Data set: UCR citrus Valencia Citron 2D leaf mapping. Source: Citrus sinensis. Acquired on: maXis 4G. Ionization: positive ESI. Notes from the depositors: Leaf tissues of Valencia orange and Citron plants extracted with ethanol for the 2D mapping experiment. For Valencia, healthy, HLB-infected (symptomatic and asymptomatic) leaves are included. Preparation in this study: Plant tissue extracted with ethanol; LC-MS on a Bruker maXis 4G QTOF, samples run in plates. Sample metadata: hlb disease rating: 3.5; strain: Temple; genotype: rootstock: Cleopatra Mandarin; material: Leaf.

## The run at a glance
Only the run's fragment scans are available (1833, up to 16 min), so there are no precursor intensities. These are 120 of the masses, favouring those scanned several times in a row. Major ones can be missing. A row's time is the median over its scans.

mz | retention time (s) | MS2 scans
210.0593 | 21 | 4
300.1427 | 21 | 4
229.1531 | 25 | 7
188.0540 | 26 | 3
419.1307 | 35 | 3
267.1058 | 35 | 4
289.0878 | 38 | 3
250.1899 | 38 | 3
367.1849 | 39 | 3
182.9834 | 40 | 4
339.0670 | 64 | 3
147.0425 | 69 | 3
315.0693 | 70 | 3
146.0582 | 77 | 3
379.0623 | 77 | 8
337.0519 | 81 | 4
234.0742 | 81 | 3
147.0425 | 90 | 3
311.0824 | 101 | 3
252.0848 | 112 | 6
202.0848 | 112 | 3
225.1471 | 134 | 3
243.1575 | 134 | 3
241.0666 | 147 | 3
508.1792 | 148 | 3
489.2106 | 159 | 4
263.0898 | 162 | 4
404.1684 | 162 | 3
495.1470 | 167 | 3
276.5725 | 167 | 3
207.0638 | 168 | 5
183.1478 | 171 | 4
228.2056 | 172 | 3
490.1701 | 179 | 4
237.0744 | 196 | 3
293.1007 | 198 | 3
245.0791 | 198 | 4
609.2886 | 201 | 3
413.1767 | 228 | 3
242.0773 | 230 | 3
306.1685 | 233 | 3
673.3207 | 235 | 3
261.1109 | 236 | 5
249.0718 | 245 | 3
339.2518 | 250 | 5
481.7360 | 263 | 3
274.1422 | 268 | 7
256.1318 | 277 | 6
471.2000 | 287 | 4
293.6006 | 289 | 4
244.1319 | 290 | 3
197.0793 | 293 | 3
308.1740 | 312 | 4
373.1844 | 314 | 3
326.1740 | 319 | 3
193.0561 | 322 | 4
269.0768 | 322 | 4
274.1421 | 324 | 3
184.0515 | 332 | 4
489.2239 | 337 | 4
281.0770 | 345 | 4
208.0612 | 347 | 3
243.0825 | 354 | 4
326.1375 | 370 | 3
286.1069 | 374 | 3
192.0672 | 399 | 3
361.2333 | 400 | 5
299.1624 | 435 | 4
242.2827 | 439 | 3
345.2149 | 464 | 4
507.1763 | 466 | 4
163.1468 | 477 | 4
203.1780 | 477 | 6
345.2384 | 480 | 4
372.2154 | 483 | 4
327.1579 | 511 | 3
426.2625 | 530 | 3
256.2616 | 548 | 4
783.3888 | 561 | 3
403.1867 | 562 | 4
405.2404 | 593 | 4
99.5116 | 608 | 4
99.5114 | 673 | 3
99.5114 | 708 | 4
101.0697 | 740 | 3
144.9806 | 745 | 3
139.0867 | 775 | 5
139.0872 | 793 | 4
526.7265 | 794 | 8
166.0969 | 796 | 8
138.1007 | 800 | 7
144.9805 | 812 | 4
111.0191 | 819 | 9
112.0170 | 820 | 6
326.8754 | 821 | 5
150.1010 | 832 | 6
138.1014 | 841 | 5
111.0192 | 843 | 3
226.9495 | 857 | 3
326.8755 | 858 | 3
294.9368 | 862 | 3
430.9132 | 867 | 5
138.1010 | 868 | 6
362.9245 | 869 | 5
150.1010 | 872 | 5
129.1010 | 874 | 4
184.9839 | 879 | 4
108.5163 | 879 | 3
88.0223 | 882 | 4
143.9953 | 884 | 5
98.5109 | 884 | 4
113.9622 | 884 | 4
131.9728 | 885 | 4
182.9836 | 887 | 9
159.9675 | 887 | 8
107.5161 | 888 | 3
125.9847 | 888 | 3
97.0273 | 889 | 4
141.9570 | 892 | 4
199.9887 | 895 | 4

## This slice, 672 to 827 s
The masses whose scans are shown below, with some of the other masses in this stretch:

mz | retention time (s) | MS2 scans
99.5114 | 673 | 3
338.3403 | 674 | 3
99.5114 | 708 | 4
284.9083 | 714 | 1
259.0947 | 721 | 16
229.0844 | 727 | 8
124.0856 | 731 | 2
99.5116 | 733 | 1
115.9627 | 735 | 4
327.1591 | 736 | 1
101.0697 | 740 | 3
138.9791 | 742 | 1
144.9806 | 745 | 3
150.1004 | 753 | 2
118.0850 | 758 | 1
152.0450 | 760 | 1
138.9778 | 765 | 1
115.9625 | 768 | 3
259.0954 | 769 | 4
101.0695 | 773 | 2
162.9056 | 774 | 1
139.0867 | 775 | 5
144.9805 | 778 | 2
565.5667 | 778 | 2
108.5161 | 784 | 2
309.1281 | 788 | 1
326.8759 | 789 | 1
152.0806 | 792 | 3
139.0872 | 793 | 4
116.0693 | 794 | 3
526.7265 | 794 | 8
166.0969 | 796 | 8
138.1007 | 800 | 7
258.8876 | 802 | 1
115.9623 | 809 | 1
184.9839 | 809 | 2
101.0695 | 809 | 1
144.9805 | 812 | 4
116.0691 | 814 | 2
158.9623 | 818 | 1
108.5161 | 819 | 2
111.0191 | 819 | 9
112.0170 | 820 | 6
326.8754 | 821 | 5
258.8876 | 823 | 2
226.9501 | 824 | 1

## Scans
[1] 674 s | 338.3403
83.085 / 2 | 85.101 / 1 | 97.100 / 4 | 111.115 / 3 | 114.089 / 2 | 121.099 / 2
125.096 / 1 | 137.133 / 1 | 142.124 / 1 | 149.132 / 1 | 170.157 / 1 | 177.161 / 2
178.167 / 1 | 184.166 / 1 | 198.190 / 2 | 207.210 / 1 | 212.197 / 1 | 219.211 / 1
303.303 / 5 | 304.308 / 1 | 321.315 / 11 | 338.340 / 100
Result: Composition C22H44NO+; not identified further.

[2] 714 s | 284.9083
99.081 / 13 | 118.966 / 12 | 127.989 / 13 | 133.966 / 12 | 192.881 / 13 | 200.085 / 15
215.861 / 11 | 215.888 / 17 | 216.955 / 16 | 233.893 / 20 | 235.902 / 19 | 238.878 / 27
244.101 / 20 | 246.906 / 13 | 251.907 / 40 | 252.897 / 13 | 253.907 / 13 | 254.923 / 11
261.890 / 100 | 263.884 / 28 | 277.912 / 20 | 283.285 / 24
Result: Likely inorganic or metal-containing ion.

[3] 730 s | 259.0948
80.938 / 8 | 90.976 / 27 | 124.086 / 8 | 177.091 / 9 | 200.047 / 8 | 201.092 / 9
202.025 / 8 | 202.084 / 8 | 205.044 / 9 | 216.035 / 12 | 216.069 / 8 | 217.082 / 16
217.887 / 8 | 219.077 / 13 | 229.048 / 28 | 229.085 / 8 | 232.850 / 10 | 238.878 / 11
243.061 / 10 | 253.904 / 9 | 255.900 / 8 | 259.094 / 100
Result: Ion formula probably C15H15O4+.

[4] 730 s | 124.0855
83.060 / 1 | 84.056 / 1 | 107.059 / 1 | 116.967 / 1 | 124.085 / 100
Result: Ion formula probably C6H10N3+.

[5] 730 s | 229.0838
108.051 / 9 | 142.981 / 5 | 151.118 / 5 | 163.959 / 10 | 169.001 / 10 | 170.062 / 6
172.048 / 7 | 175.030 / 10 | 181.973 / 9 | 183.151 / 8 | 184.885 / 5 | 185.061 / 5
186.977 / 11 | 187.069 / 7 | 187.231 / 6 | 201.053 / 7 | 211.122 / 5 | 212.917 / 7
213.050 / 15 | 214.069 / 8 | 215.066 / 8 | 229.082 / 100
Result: Losses from the precursor: C2H4 to 201.053.

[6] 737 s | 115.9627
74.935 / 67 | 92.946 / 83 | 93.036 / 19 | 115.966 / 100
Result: Likely inorganic or metal-containing ion. A better scan would help confirm this.

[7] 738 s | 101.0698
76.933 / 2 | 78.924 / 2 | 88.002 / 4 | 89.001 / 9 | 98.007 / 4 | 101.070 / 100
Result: Ion formula probably C4H9N2O+. A better scan would help confirm this.

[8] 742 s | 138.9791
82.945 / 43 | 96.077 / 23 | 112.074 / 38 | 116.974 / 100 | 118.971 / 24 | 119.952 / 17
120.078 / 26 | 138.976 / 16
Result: Likely inorganic or metal-containing ion.

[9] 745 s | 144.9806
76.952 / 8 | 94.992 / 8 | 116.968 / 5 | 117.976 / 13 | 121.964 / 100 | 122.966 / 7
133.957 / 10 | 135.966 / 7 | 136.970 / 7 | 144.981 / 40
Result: Ion formula probably C2H7ClO3P+. Much of the strong signal is not assigned to this ion.

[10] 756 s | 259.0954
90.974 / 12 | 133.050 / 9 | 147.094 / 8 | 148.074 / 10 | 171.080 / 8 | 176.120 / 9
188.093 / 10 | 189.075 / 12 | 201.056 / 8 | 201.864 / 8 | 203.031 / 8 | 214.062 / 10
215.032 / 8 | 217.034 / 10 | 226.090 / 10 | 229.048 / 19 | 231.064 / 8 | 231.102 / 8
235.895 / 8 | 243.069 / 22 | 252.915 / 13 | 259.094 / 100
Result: Composition C15H15O4+; not identified further. A better scan would help confirm this.

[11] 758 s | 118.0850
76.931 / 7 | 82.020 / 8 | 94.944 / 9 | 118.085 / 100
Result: Ion formula probably C5H12NO2+.

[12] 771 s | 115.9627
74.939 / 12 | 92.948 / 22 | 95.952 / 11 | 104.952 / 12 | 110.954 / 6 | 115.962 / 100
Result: Likely inorganic or metal-containing ion.

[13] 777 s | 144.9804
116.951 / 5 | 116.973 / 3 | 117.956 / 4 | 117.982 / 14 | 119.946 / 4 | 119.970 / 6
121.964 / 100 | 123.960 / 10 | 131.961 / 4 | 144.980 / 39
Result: Likely inorganic or metal-containing ion.

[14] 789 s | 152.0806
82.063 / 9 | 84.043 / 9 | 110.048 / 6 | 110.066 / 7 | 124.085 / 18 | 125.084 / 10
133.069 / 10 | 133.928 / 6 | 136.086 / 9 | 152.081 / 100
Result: Likely formula C7H9N3O ([M+H]+, ion C7H10N3O+).

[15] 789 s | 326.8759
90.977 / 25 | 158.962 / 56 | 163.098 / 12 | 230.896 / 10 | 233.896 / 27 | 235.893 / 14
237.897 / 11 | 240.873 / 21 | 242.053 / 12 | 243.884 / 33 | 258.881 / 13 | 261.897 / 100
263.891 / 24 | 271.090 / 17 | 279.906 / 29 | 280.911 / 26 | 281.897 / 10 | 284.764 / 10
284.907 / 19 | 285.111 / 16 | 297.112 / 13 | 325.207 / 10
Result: Likely inorganic or metal-containing ion.

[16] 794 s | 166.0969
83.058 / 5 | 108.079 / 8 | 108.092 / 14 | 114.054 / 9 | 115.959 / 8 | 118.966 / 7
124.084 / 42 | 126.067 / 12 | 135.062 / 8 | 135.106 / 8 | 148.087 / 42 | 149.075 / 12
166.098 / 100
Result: Losses from the precursor: H2O to 148.087.

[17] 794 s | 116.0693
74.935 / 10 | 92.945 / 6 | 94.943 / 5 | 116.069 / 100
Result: Ion formula probably C5H10NO2+. A better scan would help confirm this.

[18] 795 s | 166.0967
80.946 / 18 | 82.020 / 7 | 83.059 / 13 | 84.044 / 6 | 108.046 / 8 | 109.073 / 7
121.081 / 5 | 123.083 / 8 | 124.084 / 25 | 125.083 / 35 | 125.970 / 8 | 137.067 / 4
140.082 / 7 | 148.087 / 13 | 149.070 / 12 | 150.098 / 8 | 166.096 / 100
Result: Composition C8H12N3O+; not identified further. A better scan would help confirm this.

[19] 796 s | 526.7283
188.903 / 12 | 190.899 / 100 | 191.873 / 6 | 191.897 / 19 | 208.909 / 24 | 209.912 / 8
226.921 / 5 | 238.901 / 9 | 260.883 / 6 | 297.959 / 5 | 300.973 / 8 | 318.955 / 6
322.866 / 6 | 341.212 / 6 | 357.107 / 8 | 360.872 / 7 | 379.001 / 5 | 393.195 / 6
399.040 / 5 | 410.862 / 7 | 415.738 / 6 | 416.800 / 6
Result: Likely inorganic or metal-containing ion.

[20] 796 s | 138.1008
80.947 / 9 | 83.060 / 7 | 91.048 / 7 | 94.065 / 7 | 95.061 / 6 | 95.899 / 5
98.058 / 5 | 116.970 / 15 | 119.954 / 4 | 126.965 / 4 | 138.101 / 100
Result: Ion formula probably C7H12N3+. A better scan would help confirm this.

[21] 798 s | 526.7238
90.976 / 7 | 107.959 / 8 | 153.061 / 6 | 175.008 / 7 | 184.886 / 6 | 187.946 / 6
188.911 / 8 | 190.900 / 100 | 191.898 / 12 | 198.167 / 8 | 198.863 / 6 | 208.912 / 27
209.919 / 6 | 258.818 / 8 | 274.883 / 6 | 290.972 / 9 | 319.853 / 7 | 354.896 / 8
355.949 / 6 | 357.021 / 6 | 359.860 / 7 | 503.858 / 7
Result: Likely inorganic or metal-containing ion.

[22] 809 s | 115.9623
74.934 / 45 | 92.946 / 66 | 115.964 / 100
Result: Likely inorganic or metal-containing ion. A better scan would help confirm this.

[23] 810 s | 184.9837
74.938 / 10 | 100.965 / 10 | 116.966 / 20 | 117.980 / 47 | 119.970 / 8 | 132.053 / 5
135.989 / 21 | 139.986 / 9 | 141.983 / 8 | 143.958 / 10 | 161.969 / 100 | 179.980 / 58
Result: Likely inorganic or metal-containing ion.

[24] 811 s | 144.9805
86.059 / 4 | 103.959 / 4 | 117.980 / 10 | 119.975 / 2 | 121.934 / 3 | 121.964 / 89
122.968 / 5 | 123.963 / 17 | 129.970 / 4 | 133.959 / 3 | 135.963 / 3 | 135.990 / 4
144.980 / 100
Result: Likely inorganic or metal-containing ion.

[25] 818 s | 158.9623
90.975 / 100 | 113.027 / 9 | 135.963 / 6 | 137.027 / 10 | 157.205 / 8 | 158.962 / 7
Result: Likely salt cluster ion. A better scan would help confirm this.

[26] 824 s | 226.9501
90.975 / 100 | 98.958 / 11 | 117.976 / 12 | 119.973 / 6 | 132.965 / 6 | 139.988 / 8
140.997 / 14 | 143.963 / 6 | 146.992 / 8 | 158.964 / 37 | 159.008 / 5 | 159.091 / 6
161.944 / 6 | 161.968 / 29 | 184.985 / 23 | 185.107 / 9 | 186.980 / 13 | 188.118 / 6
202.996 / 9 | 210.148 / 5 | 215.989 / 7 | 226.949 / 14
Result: Likely salt cluster ion.

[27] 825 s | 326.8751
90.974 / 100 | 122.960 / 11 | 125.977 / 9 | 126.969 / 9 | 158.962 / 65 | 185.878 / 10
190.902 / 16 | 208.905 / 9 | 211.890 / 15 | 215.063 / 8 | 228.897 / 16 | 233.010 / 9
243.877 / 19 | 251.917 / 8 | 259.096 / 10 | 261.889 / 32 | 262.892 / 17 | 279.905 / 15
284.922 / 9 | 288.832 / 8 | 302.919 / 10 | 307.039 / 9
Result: Likely inorganic or metal-containing ion.

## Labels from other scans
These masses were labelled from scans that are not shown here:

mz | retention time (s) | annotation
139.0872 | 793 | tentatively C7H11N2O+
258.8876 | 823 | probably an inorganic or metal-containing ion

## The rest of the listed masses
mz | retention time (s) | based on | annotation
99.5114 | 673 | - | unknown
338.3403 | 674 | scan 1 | probably C22H44NO+
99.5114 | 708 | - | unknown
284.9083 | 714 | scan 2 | probably an inorganic or metal-containing ion
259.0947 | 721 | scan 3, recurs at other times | tentatively C15H15O4+ (perhaps background, or a peak's tail)
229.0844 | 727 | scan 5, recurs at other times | unknown (perhaps background, or a peak's tail)
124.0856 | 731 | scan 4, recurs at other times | tentatively C6H10N3+ (perhaps background, or a peak's tail)
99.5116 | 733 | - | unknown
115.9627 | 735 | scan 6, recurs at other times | probably an inorganic or metal-containing ion (perhaps background, or a peak's tail)
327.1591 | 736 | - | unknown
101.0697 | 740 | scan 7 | tentatively C4H9N2O+
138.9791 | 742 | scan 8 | probably an inorganic or metal-containing ion
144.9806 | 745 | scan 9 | tentatively C2H7ClO3P+ (the spectrum may be mixed)
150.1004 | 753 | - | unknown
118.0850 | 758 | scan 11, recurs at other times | tentatively C5H12NO2+ (perhaps background, or a peak's tail)
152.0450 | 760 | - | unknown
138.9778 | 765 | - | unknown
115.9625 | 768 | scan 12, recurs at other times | probably an inorganic or metal-containing ion (perhaps background, or a peak's tail)
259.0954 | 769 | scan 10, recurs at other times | probably C15H15O4+ (perhaps background, or a peak's tail)
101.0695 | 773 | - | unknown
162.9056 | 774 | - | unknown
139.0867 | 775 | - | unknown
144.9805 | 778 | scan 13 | probably an inorganic or metal-containing ion
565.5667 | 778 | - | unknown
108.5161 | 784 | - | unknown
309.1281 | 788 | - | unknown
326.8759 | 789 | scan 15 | probably an inorganic or metal-containing ion
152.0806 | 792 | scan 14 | probably C7H9N3O [M+H]+
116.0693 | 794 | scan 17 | tentatively C5H10NO2+
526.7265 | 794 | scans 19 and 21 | probably an inorganic or metal-containing ion
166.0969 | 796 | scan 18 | probably C8H12N3O+
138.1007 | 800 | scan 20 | tentatively C7H12N3+
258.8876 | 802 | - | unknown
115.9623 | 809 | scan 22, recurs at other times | probably an inorganic or metal-containing ion (perhaps background, or a peak's tail)
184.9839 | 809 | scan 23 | probably an inorganic or metal-containing ion
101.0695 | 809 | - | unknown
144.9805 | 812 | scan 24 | probably an inorganic or metal-containing ion
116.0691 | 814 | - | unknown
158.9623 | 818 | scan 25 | probably a salt cluster ion
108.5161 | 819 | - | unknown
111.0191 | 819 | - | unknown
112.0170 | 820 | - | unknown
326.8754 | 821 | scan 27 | probably an inorganic or metal-containing ion
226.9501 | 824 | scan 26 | probably a salt cluster ion